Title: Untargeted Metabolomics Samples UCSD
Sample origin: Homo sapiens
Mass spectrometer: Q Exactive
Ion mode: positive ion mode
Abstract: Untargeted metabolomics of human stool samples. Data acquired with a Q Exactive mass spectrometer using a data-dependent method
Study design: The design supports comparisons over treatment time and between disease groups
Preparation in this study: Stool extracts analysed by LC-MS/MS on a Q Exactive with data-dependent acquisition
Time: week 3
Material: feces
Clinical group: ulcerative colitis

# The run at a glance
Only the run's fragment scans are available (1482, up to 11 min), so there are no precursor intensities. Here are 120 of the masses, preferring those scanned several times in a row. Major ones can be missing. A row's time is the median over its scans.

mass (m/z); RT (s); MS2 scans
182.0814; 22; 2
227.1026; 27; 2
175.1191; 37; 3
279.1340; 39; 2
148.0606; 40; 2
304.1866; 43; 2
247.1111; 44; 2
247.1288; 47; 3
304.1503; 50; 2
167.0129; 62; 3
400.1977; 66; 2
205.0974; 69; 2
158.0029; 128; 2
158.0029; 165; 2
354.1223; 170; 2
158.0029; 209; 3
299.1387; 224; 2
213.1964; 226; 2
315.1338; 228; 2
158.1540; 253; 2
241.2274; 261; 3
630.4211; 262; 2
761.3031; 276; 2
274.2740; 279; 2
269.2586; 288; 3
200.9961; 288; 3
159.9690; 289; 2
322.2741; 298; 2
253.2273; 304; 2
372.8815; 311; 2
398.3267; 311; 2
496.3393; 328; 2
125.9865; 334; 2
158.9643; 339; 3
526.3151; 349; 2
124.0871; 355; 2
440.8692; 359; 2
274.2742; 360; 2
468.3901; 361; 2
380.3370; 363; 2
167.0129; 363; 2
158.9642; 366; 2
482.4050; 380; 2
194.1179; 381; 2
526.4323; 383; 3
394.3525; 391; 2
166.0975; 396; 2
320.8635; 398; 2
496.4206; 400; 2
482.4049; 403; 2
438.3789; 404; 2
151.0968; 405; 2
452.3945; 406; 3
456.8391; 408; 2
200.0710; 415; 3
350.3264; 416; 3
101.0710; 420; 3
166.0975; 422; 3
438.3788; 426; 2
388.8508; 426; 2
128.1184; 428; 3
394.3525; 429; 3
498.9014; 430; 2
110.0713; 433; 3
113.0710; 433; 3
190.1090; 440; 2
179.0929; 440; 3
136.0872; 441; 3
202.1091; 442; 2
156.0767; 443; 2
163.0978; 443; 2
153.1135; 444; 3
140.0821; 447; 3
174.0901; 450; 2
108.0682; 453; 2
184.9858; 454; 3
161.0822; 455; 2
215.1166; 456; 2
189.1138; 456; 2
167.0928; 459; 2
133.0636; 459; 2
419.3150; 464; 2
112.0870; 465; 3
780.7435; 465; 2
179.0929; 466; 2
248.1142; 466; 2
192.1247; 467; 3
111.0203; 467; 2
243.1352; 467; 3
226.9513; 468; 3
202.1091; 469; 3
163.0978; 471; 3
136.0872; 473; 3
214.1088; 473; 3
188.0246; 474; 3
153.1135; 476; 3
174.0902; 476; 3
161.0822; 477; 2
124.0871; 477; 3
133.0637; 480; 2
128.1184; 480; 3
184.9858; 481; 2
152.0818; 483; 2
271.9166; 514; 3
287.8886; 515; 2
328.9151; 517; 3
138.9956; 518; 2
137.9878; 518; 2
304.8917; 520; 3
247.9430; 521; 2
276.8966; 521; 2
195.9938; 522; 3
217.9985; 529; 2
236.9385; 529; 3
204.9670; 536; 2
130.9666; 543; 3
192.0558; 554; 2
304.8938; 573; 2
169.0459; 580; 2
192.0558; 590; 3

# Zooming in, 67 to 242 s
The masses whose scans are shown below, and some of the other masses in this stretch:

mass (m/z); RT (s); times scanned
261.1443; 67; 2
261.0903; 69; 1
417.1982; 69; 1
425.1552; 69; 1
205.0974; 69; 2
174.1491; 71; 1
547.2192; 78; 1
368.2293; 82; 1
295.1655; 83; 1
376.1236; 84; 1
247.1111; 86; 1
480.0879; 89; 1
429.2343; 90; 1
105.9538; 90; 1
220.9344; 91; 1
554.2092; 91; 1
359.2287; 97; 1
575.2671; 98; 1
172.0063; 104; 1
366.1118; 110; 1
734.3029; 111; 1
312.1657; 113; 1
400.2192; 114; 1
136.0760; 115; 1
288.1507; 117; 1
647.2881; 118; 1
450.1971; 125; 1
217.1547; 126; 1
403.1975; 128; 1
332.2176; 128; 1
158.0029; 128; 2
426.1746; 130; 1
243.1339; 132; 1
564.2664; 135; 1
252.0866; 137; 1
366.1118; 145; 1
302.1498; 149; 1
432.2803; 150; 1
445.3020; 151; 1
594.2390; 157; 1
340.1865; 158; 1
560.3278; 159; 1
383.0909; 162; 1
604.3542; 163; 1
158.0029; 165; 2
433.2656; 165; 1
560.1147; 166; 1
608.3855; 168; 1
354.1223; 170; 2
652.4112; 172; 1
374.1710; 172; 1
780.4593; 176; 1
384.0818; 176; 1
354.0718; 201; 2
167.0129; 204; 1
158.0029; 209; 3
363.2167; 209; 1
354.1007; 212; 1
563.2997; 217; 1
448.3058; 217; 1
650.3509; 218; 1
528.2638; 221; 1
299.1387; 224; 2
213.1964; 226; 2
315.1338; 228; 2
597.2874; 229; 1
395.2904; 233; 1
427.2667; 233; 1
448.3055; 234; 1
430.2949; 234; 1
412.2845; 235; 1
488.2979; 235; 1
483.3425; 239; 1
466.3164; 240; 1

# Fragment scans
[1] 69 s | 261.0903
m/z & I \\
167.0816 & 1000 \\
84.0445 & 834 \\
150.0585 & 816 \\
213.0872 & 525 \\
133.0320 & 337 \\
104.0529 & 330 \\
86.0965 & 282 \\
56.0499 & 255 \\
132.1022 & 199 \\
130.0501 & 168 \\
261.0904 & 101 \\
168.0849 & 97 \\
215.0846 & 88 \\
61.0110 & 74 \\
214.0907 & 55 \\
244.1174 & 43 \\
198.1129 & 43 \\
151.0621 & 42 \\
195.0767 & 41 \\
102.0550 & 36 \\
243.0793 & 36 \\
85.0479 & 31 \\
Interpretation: C10H16N2O4S, seen as [M+H]+. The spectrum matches PyroGlu-Met, CSCCC(NC(=O)C1CCC(=O)N1)C(=O)O (MSI level 2). Class: Organic acids and derivatives / Carboxylic acids and derivatives.
Peak assignments: 84.0445 C4H6NO+ (*C1CCC(=O)N1); 86.0965 C5H12N+ (C5H5NO4S lost); 102.0550 C4H8NO2+ (C6H9NO2S lost); 104.0529 C4H10NS+ (C6H7NO4 lost); 130.0501 C5H8NO3+ (C5H9NOS lost); 132.1022 C6H14NO2+ (C4H3NO2S lost); 133.0320 C5H9O2S+ (*C(CCSC)C(=O)O); 150.0585 C5H12NO2S+ (*NC(CCSC)C(=O)O); 167.0816 C8H11N2O2+ (C2H6O2S lost); 195.0767 C9H11N2O3+; 198.1129 C10H16NO3+ (HNOS lost); 213.0872 C9H13N2O4+ (CH4S lost); 215.0846 C9H15N2O2S+ (CH2O2 lost); 243.0793 C10H15N2O3S+ (H2O lost); 261.0904 precursor

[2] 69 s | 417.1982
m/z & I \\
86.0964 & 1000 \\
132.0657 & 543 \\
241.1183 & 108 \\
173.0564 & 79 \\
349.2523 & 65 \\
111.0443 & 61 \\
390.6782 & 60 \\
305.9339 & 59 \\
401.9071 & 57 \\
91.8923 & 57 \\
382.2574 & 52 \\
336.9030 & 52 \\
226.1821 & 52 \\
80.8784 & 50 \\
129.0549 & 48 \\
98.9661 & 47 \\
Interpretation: Ion C17H29N4O8+, likely [M+H]+ of C17H28N4O8; structure open. (p = 0.95). Class: Carboxylic acids and derivatives.
Peak assignments: 86.0964 C5H12N+; 111.0443 C6H7O2+; 129.0549 C6H9O3+; 132.0657 C5H10NO3+; 173.0564 C6H9N2O4+; 241.1183 C11H17N2O4+ (C6H12N2O4 lost)
Chance of each structure for C17H28N4O8 [M+H]+: CCC(C)C(NC(=O)C(CC(=O)O)NC(=O)CN)C(=O)N1CC(O)CC1C(=O)O (in silico) (15%); CC(C)CC(NC(=O)C(CC(=O)O)NC(=O)CN)C(=O)N1CC(O)CC1C(=O)O (in silico) (4%); other (81%)

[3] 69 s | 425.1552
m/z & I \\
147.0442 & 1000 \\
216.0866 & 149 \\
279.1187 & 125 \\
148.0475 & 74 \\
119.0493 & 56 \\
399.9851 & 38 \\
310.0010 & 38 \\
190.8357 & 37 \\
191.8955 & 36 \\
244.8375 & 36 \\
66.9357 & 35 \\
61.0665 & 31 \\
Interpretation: Candidate ion formulas, none certain: C19H25N2O9+, score 0.50.

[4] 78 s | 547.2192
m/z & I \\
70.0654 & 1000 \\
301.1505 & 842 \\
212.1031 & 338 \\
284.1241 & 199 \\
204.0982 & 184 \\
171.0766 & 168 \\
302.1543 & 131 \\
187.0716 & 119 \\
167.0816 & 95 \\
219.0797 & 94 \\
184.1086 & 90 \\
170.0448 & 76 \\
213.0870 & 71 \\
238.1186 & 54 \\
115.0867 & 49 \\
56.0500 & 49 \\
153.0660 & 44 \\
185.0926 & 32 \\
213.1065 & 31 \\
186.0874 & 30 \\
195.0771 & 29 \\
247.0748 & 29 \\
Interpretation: Ion C21H35N6O9S+, likely [M+H]+ of C21H34N6O9S; structure open. (p = 0.92). Class: Polypeptides.
Peak assignments: 56.0500 C3H6N+; 70.0654 C4H8N+; 115.0867 C5H11N2O+; 153.0660 C7H9N2O2+; 167.0816 C8H11N2O2+; 170.0448 C7H8NO4+; 171.0766 C7H11N2O3+; 184.1086 C8H14N3O2+; 187.0716 C7H11N2O4+; 204.0982 C7H14N3O4+; 212.1031 C9H14N3O3+; 213.0870 C9H13N2O4+; 238.1186 C11H16N3O3+; 284.1241 C12H18N3O5+; 301.1505 C12H21N4O5+
Chance of each structure for C21H34N6O9S [M+H]+: CSCCC(NC(=O)C(N)CC(=O)O)C(=O)N1CCCC1C(=O)NC(CC(N)=O)C(=O)NC(C)C(=O)O (in silico) (14%); CSCCC(N)C(=O)NC(CC(=O)O)C(=O)N1CCCC1C(=O)NC(CC(N)=O)C(=O)NC(C)C(=O)O (in silico) (3%); other (83%)

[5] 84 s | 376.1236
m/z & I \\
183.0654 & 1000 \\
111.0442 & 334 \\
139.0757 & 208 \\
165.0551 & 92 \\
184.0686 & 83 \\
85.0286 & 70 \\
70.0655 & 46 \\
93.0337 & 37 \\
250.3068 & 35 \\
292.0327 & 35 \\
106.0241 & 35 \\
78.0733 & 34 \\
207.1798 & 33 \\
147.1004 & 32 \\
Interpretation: Ion C15H22NO10+, likely [M+NH4]+ of C15H18O10; structure open. (p = 0.99).
Peak assignments: 85.0286 C4H5O2+; 111.0442 C6H7O2+; 139.0757 C8H11O2+; 165.0551 C9H9O3+; 183.0654 C9H11O4+ (C6H11NO6 lost)

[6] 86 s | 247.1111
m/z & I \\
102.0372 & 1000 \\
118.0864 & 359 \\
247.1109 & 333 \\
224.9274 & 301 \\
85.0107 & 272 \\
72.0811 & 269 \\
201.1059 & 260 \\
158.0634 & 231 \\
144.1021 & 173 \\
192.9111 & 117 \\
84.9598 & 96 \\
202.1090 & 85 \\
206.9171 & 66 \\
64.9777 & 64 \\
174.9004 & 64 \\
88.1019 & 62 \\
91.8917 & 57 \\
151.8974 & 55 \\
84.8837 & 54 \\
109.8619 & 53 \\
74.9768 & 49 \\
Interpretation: Ion C10H19N2O3S+, likely [M+H]+ of C10H18N2O3S; structure open. (p = 0.98). Class: Carboxylic acids and derivatives.
Peak assignments: 72.0811 C4H10N+ (C6H9NO3S lost); 85.0107 C4H5S+ (C6H14N2O3 lost); 102.0372 C4H8NS+ (C6H11NO3 lost); 118.0864 C5H12NO2+ (C5H7NOS lost); 144.1021 C7H14NO2+ (C3H5NOS lost); 158.0634 C7H12NOS+ (C3H7NO2 lost); 201.1059 C9H17N2OS+ (CH2O2 lost); 247.1109 precursor
Chance of each structure for C10H18N2O3S [M+H]+: CC1NC(C(=O)NC(C(=O)O)C(C)C)CS1 (in silico) (4%); C=CSCC(N)C(=O)NC(C(=O)O)C(C)C (in silico) (4%); CC(C)C(NC(=O)C1CC(S)CN1)C(=O)O (3%); other (89%)

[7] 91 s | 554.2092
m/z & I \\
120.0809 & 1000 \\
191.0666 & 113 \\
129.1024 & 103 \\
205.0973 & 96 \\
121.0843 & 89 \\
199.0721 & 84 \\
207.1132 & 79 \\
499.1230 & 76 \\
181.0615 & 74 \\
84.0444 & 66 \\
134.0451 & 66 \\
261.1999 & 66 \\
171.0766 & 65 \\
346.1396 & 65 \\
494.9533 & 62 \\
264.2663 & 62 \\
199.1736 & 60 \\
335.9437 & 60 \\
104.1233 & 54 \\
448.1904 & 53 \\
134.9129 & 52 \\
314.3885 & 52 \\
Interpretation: Low-mass fragments fit 171.0766 C7H11N2O3+, 129.1024 C6H13N2O+, 120.0809 C8H10N+, 84.0444 C4H6NO+. Possible markers: 120.0809 (phenylalanine immonium).

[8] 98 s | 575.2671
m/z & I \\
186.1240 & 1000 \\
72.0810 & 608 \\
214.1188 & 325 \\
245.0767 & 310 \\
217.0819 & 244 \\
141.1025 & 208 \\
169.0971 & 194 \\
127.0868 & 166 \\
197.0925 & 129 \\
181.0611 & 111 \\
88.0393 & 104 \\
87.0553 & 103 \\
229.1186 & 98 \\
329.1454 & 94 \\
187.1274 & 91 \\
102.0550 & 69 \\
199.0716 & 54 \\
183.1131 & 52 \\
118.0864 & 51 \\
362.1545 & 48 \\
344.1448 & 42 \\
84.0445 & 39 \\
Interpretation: Ion C23H39N6O11+, likely [M+H]+ of C23H38N6O11; structure open. (p = 0.99). Class: Polypeptides.
Peak assignments: 72.0810 C4H10N+; 87.0553 C3H7N2O+; 88.0393 C3H6NO2+; 102.0550 C4H8NO2+; 118.0864 C5H12NO2+; 127.0868 C6H11N2O+; 141.1025 C7H13N2O+; 169.0971 C8H13N2O2+; 181.0611 C8H9N2O3+; 183.1131 C9H15N2O2+; 186.1240 C8H16N3O2+; 197.0925 C9H13N2O3+; 199.0716 C8H11N2O4+; 214.1188 C9H16N3O3+; 217.0819 C8H13N2O5+; 229.1186 C10H17N2O4+; 245.0767 C9H13N2O6+; 344.1448 C14H22N3O7+
Chance of each structure for C23H38N6O11 [M+H]+: CC(C)C(NC(=O)C(CCC(=O)O)NC(=O)C(CC(=O)O)NC(=O)C(NC(=O)C(N)CC(N)=O)C(C)C)C(=O)O (in silico) (21%); other (79%)

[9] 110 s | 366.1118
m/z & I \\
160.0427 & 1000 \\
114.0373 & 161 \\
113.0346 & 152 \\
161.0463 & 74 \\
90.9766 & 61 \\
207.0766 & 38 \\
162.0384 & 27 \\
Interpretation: Ion C16H20N3O5S+, likely [M+H]+ of C16H19N3O5S; structure open. (p = 0.98). Class: Peptidomimetics.
Peak assignments: 113.0346 C4H5N2O2+; 114.0373 C5H8NS+; 160.0427 C6H10NO2S+
Chance of each structure for C16H19N3O5S [M+H]+: amoxicillin diketopiperazine, CC1(C)SC(C2NC(=O)C(c3ccc(O)cc3)NC2=O)NC1C(=O)O (18%); other (82%)

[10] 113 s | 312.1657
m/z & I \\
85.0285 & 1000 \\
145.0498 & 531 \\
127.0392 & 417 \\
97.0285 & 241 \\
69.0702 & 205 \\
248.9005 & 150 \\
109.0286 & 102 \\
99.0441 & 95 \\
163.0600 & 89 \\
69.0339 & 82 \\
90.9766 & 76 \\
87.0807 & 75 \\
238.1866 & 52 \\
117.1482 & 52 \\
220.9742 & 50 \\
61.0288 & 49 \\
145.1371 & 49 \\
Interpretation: Ion C12H26NO8+, likely [M+NH4]+ of C12H22O8; structure open. (p = 0.97).
Peak assignments: 61.0288 C2H5O2+; 69.0339 C4H5O+; 69.0702 C5H9+; 85.0285 C4H5O2+; 87.0807 C5H11O+; 97.0285 C5H5O2+; 99.0441 C5H7O2+; 109.0286 C6H5O2+; 127.0392 C6H7O3+; 145.0498 C6H9O4+; 163.0600 C6H11O5+ (C6H15NO3 lost)

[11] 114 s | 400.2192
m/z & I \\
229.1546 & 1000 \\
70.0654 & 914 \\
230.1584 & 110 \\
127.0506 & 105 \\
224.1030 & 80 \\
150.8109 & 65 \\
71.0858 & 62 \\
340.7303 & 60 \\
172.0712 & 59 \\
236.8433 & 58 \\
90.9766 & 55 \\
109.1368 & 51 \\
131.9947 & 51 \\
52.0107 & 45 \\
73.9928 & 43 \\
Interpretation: Ion C17H30N5O6+, likely [M+H]+ of C17H29N5O6; structure open. (p = 0.96).
Peak assignments: 70.0654 C4H8N+; 71.0858 C5H11+; 127.0506 C5H7N2O2+; 172.0712 C6H10N3O3+; 224.1030 C10H14N3O3+ (C7H16N2O3 lost); 229.1546 C11H21N2O3+ (C6H9N3O3 lost)

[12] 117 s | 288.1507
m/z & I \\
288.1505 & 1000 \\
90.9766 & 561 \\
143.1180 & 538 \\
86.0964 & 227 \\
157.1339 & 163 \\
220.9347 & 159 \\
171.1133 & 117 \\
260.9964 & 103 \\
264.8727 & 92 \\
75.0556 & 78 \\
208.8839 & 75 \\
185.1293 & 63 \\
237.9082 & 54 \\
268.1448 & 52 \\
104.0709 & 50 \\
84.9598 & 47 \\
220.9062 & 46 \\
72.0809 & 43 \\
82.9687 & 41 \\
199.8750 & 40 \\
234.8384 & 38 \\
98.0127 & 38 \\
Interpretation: Low-mass fragments fit 171.1133 C8H15N2O2+, 157.1339 C8H17N2O+, 143.1180 C7H15N2O+, 86.0964 C5H12N+, 75.0556 C2H7N2O+, 72.0809 C4H10N+. Possible markers: 86.0964 (leucine or isoleucine immonium).

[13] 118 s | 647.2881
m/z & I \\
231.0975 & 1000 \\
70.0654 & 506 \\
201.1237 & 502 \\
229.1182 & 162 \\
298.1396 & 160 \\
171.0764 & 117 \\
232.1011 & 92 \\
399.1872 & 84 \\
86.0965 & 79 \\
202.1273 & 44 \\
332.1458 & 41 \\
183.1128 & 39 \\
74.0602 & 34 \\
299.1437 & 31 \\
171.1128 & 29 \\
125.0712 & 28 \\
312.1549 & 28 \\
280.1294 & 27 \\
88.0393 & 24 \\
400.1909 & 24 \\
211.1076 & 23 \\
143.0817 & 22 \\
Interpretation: Ion C26H43N6O13+, likely [M+H]+ of C26H42N6O13; structure open. (p = 0.98). Class: Polypeptides.
Peak assignments: 70.0654 C4H8N+; 86.0965 C5H12N+; 171.0764 C7H11N2O3+; 201.1237 C9H17N2O3+; 229.1182 C10H17N2O4+; 231.0975 C9H15N2O5+; 298.1396 C13H20N3O5+; 332.1458 C13H22N3O7+
Chance of each structure for C26H42N6O13 [M+H]+: CC(C)CC(NC(=O)C(N)CC(=O)O)C(=O)NC(CO)C(=O)NC(C(=O)N1CCCC1C(=O)NC(CC(=O)O)C(=O)O)C(C)O (in silico) (12%); other (88%)

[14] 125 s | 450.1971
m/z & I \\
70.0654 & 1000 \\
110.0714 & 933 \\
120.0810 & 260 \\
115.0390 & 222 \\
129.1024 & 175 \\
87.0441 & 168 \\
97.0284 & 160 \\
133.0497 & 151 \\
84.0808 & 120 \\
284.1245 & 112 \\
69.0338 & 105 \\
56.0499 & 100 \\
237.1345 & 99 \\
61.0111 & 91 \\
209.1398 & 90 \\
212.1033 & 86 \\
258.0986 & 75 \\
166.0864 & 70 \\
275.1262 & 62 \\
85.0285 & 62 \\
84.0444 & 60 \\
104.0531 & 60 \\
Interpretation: Composition C19H32NO11+; not identified further. (p = 0.97). Class: Phenols. A better scan would help confirm this.
Peak assignments: 69.0338 C4H5O+; 85.0285 C4H5O2+; 87.0441 C4H7O2+; 97.0284 C5H5O2+; 115.0390 C5H7O3+; 133.0497 C5H9O4+; 166.0864 C9H12NO2+

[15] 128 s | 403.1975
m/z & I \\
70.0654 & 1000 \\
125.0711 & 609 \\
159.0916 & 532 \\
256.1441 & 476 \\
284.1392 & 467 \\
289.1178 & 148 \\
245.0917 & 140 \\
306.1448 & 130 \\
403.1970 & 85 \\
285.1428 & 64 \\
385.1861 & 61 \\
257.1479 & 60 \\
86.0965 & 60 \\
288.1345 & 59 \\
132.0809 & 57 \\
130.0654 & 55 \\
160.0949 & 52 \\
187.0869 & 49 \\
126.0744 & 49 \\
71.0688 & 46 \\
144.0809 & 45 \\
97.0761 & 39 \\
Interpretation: Likely CC(O)C(NC(=O)C(Cc1c[nH]c2ccccc12)NC(=O)C1CCCN1)C(=O)O or a close isomer (C20H26N4O5, [M+H]+). (p = 0.75). Class: Carboxylic acids and derivatives.
Peak assignments: 70.0654 C4H8N+; 86.0965 C5H12N+; 125.0711 C6H9N2O+; 130.0654 C9H8N+; 132.0809 C9H10N+; 144.0809 C10H10N+; 159.0916 C10H11N2+; 187.0869 C11H11N2O+; 245.0917 C13H13N2O3+ (C7H14N2O2 lost); 256.1441 C15H18N3O+ (C5H9NO4 lost); 284.1392 C16H18N3O2+ (C4H9NO3 lost); 288.1345 C15H18N3O3+ (C5H9NO2 lost); 289.1178 C15H17N2O4+ (C5H10N2O lost); 306.1448 C15H20N3O4+ (C5H7NO lost); 403.1970 precursor

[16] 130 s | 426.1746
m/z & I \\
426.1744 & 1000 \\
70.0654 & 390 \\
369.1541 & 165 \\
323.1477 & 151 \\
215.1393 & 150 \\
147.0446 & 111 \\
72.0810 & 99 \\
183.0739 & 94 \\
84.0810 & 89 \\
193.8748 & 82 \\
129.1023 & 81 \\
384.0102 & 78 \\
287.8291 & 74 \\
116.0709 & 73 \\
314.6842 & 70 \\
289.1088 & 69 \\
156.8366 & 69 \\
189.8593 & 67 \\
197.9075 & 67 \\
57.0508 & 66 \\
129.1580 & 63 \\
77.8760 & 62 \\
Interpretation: Ion C19H25N5NaO5+, likely [M+Na]+ of C19H25N5O5; structure open. (p = 0.87). Class: Polypeptides. A better scan would help confirm this.
Peak assignments: 70.0654 C4H8N+; 72.0810 C4H10N+; 84.0810 C5H10N+; 116.0709 C5H10NO2+; 129.1023 C6H13N2O+; 147.0446 C9H7O2+; 183.0739 C6H12N2NaO3+; 215.1393 C10H19N2O3+; 289.1088 C17H13N4O+; 323.1477 C16H20N4NaO2+ (C3H5NO3 lost); 369.1541 C17H22N4NaO4+ (C2H3NO lost); 426.1744 precursor
Chance of each structure for C19H25N5O5 [M+Na]+: CC(N)C(=O)NC(C)C(=O)NC(Cc1c[nH]c2ccccc12)C(=O)NCC(=O)O (in silico) (17%); other (83%)

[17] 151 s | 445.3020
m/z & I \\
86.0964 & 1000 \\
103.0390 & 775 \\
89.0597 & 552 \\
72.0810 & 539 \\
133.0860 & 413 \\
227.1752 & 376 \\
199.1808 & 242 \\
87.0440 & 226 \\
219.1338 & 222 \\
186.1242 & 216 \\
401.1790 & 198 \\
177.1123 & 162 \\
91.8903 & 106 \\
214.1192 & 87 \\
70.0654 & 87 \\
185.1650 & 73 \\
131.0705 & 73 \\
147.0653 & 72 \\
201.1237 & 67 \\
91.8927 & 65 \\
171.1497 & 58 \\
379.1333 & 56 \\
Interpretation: Ion C21H41N4O6+, likely [M+H]+ of C21H40N4O6; structure open. (p = 0.94).
Peak assignments: 70.0654 C4H8N+; 72.0810 C4H10N+; 86.0964 C5H12N+; 87.0440 C4H7O2+; 103.0390 C4H7O3+; 131.0705 C6H11O3+; 147.0653 C6H11O4+; 171.1497 C9H19N2O+; 185.1650 C10H21N2O+; 186.1242 C8H16N3O2+; 199.1808 C11H23N2O+; 201.1237 C9H17N2O3+; 214.1192 C9H16N3O3+; 219.1338 C9H19N2O4+; 227.1752 C12H23N2O2+

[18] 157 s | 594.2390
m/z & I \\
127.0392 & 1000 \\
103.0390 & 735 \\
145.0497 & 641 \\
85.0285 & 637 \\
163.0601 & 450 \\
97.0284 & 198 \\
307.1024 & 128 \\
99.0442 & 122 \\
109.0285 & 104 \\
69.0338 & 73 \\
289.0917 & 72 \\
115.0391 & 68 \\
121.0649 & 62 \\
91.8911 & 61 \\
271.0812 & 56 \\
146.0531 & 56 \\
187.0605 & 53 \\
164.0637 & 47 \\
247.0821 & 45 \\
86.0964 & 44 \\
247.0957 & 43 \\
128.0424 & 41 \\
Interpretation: Ion C25H40NO15+, likely [M+NH4]+ of C25H36O15; structure open. (p = 0.97). Class: Saccharolipids.
Peak assignments: 69.0338 C4H5O+; 85.0285 C4H5O2+; 97.0284 C5H5O2+; 99.0442 C5H7O2+; 103.0390 C4H7O3+; 109.0285 C6H5O2+; 115.0391 C5H7O3+; 121.0649 C8H9O+; 127.0392 C6H7O3+; 145.0497 C6H9O4+; 163.0601 C6H11O5+; 187.0605 C8H11O5+; 247.0821 C10H15O7+; 247.0957 C14H15O4+; 271.0812 C12H15O7+; 289.0917 C12H17O8+; 307.1024 C12H19O9+

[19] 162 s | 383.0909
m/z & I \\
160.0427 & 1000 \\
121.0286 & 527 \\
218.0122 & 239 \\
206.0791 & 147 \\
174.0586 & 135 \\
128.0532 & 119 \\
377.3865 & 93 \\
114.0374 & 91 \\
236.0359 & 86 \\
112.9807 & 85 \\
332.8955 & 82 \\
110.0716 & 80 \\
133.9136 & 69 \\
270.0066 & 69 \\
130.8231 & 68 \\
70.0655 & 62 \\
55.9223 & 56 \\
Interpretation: Ion C16H19N2O7S+, likely [M+H]+ of C16H18N2O7S; structure open. (p = 0.90). Class: Carboxylic acids and derivatives. A better scan would help confirm this.
Peak assignments: 70.0655 C4H8N+; 112.9807 C3HN2OS+; 114.0374 C5H8NS+; 121.0286 C7H5O2+; 128.0532 C6H10NS+; 160.0427 C6H10NO2S+; 174.0586 C7H12NO2S+; 218.0122 C7H8NO5S+ (C9H11NO2 lost); 270.0066 C10H8NO6S+ (C6H11NO lost)
Chance of each structure for C16H18N2O7S [M+H]+: CC1(C)SC(C(NC(=O)C(=O)c2ccc(O)cc2)C(=O)O)NC1C(=O)O (in silico) (20%); other (80%)

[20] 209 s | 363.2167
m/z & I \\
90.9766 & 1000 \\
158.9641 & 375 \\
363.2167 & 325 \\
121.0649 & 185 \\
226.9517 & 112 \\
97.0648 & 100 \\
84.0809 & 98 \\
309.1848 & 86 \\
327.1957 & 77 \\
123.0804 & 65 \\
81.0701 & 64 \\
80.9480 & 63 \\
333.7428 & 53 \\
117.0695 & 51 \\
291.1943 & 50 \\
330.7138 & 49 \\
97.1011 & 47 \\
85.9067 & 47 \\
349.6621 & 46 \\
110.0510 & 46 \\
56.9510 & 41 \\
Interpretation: Composition C21H31O5+; not identified further. Much of the strong signal is not assigned to this ion.

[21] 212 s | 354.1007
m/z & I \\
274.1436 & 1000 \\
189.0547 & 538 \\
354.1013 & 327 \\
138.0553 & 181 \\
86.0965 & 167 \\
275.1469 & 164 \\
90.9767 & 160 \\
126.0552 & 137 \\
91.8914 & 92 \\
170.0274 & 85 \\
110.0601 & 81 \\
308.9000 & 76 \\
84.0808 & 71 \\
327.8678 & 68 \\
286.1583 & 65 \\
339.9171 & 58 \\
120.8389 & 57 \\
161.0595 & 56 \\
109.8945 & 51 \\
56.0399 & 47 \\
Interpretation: Ion C16H20NO6S+, likely [M+H]+ of C16H19NO6S; structure open. (p = 0.93).
Peak assignments: 84.0808 C5H10N+; 86.0965 C5H12N+; 110.0601 C6H8NO+; 126.0552 C6H8NO2+; 138.0553 C7H8NO2+; 161.0595 C10H9O2+ (C6H11NO4S lost); 170.0274 C7H8NO2S+ (C9H12O4 lost); 189.0547 C11H9O3+ (C5H11NO3S lost); 274.1436 C16H20NO3+ (SO3 lost); 354.1013 precursor
Chance of each structure for C16H19NO6S [M+H]+: O=C(C=CC=Cc1ccc(O)c(OS(=O)(=O)O)c1)N1CCCCC1 (in silico) (11%); O=C(C=CC=Cc1ccc(OS(=O)(=O)O)c(O)c1)N1CCCCC1 (in silico) (9%); other (80%)

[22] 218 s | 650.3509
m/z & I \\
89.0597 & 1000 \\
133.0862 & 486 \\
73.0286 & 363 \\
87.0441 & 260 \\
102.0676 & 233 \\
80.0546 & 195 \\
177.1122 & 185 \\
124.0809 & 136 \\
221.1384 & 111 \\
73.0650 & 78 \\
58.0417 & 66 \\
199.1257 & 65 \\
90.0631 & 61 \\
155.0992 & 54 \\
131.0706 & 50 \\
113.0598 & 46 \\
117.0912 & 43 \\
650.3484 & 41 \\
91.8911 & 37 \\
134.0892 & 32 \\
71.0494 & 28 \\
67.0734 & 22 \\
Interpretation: Ion C32H53NNaO11+, likely [M+Na]+ of C32H53NO11; structure open. (p = 0.90). Class: Steroids and steroid derivatives. This ion alone may not settle the call.
Peak assignments: 73.0286 C3H5O2+; 73.0650 C4H9O+; 87.0441 C4H7O2+; 89.0597 C4H9O2+; 113.0598 C6H9O2+; 117.0912 C6H13O2+; 131.0706 C6H11O3+; 133.0862 C6H13O3+; 177.1122 C8H17O4+; 221.1384 C10H21O5+; 650.3484 precursor

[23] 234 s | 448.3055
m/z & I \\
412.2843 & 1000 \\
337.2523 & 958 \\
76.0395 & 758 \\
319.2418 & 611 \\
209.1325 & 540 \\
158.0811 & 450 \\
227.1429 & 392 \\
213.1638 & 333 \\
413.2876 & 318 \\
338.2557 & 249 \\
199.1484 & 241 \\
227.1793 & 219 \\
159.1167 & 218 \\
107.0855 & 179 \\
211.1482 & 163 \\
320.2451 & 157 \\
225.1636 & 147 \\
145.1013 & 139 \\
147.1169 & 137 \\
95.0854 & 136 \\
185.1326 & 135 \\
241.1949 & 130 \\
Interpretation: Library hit: glycocholic acid; C26H43NO6; [M+H-H2O]+; CC(CCC(=O)NCC(=O)O)C1CCC2C3C(O)CC4CC(O)CCC4(C)C3CC(O)C12C. Compound class: Lipids and lipid-like molecules > Steroids and steroid derivatives.
Peak assignments: 76.0395 C2H6NO2+; 95.0854 C7H11+; 107.0855 C8H11+; 145.1013 C11H13+; 147.1169 C11H15+; 158.0811 C7H12NO3+ (*C(C)CCC(=O)NCC(=O)O); 159.1167 C12H15+; 185.1326 C14H17+; 199.1484 C15H19+; 209.1325 C16H17+; 211.1482 C16H19+; 213.1638 C16H21+; 225.1636 C17H21+; 227.1429 C16H19O+; 227.1793 C17H23+; 241.1949 C18H25+; 319.2418 C24H31+; 337.2523 C24H33O+; 412.2843 C26H38NO3+ (2 H2O lost)

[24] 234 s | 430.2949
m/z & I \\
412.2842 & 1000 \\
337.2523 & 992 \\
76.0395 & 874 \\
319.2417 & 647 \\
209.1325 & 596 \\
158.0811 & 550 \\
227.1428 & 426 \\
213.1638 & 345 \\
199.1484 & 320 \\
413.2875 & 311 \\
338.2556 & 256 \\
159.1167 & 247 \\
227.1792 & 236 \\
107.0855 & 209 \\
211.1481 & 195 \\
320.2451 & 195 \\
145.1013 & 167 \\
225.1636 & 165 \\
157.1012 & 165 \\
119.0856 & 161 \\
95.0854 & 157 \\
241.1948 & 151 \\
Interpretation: Comes out with scan 23, and together they fit one molecule, C26H43NO6, as [M+H-H2O]+ there and [M+H-2H2O]+ here. glycocholic acid, C26H43NO6, [M+H-2H2O]+, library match (level 2). SMILES CC(CCC(=O)NCC(=O)O)C1CCC2C3C(O)CC4CC(O)CCC4(C)C3CC(O)C12C. (Lipids and lipid-like molecules > Steroids and steroid derivatives).
Peak assignments: 76.0395 C2H6NO2+; 95.0854 C7H11+; 107.0855 C8H11+; 119.0856 C9H11+; 145.1013 C11H13+; 157.1012 C12H13+; 158.0811 C7H12NO3+ (*C(C)CCC(=O)NCC(=O)O); 159.1167 C12H15+; 199.1484 C15H19+; 209.1325 C16H17+; 211.1481 C16H19+; 213.1638 C16H21+; 225.1636 C17H21+; 227.1428 C16H19O+; 227.1792 C17H23+; 241.1948 C18H25+ (C8H15NO4 lost); 319.2417 C24H31+; 337.2523 C24H33O+ (C2H7NO3 lost); 412.2842 C26H38NO3+ (H2O lost)

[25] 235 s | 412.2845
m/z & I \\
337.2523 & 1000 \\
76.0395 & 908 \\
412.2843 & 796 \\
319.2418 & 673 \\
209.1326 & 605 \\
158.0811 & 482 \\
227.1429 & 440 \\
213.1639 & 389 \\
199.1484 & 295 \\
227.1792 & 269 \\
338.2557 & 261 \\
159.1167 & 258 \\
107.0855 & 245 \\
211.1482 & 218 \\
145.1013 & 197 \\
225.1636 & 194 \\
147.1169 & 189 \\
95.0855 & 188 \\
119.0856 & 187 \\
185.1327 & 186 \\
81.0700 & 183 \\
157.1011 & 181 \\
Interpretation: Composition C26H38NO3+; not identified further. (p = 0.99). Class: Steroids and steroid derivatives.
Peak assignments: 76.0395 C2H6NO2+; 81.0700 C6H9+; 95.0855 C7H11+; 107.0855 C8H11+; 119.0856 C9H11+; 145.1013 C11H13+; 147.1169 C11H15+; 157.1011 C12H13+; 158.0811 C7H12NO3+; 159.1167 C12H15+; 185.1327 C14H17+; 199.1484 C15H19+; 209.1326 C16H17+; 211.1482 C16H19+; 213.1639 C16H21+ (C10H17NO3 lost); 225.1636 C17H21+ (C9H17NO3 lost); 227.1429 C16H19O+ (C10H19NO2 lost); 227.1792 C17H23+ (C9H15NO3 lost); 319.2418 C24H31+ (C2H7NO3 lost); 337.2523 C24H33O+ (C2H5NO2 lost); 412.2843 precursor

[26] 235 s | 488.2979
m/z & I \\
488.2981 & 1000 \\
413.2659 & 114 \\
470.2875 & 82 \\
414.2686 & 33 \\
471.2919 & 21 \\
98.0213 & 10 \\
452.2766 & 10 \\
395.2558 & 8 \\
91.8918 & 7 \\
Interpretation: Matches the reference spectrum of glycocholic acid. Formula C26H43NO6, ion [M+Na]+, structure CC(CCC(=O)NCC(=O)O)C1CCC2C3C(O)CC4CC(O)CCC4(C)C3CC(O)C12C. (Steroids and steroid derivatives).
Peak assignments: 98.0213 C2H5NNaO2+; 395.2558 C24H36NaO3+ (C2H7NO3 lost); 413.2659 C24H38NaO4+ (C2H5NO2 lost); 470.2875 C26H41NNaO5+ (H2O lost); 488.2981 precursor

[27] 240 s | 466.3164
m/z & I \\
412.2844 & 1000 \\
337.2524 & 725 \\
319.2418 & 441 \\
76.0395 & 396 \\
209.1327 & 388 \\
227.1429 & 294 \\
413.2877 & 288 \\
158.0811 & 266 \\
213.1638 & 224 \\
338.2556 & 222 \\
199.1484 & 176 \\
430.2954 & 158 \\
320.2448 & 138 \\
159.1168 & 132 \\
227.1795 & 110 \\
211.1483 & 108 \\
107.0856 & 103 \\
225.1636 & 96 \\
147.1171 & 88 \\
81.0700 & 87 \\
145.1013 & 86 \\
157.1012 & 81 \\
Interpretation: Comes out with scan 26, and the two masses fit one molecule, C26H43NO6, as [M+Na]+ there and [M+H]+ here. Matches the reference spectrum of glycocholic acid. Formula C26H43NO6, ion [M+H]+, structure CC(CCC(=O)NCC(=O)O)C1CCC2C3C(O)CC4CC(O)CCC4(C)C3CC(O)C12C. Class: Steroids and steroid derivatives.
Peak assignments: 76.0395 C2H6NO2+; 81.0700 C6H9+; 107.0856 C8H11+; 145.1013 C11H13+; 147.1171 C11H15+; 157.1012 C12H13+; 158.0811 C7H12NO3+ (*C(C)CCC(=O)NCC(=O)O); 159.1168 C12H15+; 199.1484 C15H19+; 209.1327 C16H17+; 211.1483 C16H19+; 213.1638 C16H21+; 225.1636 C17H21+; 227.1429 C16H19O+; 227.1795 C17H23+; 319.2418 C24H31+; 337.2524 C24H33O+; 412.2844 C26H38NO3+ (3 H2O lost); 430.2954 C26H40NO4+ (2 H2O lost)

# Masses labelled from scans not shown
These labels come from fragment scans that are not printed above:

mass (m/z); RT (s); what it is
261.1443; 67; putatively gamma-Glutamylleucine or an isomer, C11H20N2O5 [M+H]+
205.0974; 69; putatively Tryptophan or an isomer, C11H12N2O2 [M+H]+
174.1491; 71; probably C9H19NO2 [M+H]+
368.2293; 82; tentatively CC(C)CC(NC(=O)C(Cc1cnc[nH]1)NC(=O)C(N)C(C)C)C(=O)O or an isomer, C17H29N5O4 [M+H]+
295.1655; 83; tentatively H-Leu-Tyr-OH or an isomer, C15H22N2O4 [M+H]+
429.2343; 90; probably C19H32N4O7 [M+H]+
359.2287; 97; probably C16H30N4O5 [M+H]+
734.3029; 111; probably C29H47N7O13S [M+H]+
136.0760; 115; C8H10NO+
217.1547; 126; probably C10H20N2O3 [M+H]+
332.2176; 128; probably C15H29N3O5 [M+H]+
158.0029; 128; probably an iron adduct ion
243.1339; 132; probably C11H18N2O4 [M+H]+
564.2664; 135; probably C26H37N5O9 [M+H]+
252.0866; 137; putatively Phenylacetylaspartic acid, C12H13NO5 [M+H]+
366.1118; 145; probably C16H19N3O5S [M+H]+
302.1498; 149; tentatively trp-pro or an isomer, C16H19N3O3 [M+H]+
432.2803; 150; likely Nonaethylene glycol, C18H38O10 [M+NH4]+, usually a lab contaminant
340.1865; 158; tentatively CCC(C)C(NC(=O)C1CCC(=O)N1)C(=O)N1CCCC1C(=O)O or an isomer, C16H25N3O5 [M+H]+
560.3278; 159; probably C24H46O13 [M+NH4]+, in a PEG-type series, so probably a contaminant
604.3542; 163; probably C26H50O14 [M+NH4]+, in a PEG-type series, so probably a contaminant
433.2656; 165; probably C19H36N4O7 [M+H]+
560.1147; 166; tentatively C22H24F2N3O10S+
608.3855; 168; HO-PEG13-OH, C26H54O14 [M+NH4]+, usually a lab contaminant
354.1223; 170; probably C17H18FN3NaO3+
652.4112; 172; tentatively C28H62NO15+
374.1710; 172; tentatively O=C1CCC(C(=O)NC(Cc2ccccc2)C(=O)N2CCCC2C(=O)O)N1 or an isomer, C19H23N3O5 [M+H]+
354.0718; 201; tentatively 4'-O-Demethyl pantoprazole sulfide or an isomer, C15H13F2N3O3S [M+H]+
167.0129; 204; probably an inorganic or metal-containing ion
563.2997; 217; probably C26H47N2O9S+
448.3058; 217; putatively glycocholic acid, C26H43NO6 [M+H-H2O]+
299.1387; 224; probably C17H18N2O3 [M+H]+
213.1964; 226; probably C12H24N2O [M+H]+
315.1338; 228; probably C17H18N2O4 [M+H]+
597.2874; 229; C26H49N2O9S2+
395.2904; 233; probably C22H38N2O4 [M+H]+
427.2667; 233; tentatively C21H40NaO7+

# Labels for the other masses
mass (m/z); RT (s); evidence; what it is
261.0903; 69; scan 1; putatively PyroGlu-Met, C10H16N2O4S [M+H]+
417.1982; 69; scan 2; probably C17H28N4O8 [M+H]+
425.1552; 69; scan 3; unlabelled
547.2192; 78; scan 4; probably C21H34N6O9S [M+H]+
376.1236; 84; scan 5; probably C15H18O10 [M+NH4]+
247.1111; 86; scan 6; probably C10H18N2O3S [M+H]+
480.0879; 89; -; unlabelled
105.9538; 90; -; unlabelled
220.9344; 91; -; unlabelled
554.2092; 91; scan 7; unlabelled
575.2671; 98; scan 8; probably C23H38N6O11 [M+H]+
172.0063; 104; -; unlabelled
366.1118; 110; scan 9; probably C16H19N3O5S [M+H]+
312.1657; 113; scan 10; probably C12H22O8 [M+NH4]+
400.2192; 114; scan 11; probably C17H29N5O6 [M+H]+
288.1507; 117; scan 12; unlabelled
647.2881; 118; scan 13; probably C26H42N6O13 [M+H]+
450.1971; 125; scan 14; probably C19H32NO11+
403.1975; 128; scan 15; likely CC(O)C(NC(=O)C(Cc1c[nH]c2ccccc12)NC(=O)C1CCCN1)C(=O)O or an isomer, C20H26N4O5 [M+H]+
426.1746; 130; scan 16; probably C19H25N5O5 [M+Na]+
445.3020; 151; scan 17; probably C21H40N4O6 [M+H]+
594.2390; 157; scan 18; probably C25H36O15 [M+NH4]+
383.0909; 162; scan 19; probably C16H18N2O7S [M+H]+
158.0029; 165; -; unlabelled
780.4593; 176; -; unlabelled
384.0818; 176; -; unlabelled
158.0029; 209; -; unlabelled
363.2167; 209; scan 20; probably C21H31O5+ (the spectrum may be mixed)
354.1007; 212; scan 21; probably C16H19NO6S [M+H]+
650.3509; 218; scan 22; probably C32H53NO11 [M+Na]+
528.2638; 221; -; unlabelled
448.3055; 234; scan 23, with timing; probably [M+H-H2O]+ of the molecule that gives 430.2949 (putatively glycocholic acid)
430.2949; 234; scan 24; putatively glycocholic acid, C26H43NO6 [M+H-2H2O]+
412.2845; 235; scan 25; C26H38NO3+
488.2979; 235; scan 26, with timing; probably [M+Na]+ of the molecule that gives 466.3164 (putatively glycocholic acid)
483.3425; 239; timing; probably [M+NH4]+ of the molecule that gives 466.3164 (putatively glycocholic acid)
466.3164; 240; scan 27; putatively glycocholic acid, C26H43NO6 [M+H]+

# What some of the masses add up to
- At 234 s, 2 masses probably come from one molecule, putatively glycocholic acid (C26H43NO6): 430.2949 [M+H-2H2O]+ and 448.3055 [M+H-H2O]+.
- At 240 s, 3 masses probably come from one molecule, putatively glycocholic acid (C26H43NO6): 466.3164 [M+H]+, 488.2979 [M+Na]+ and 483.3425 [M+NH4]+.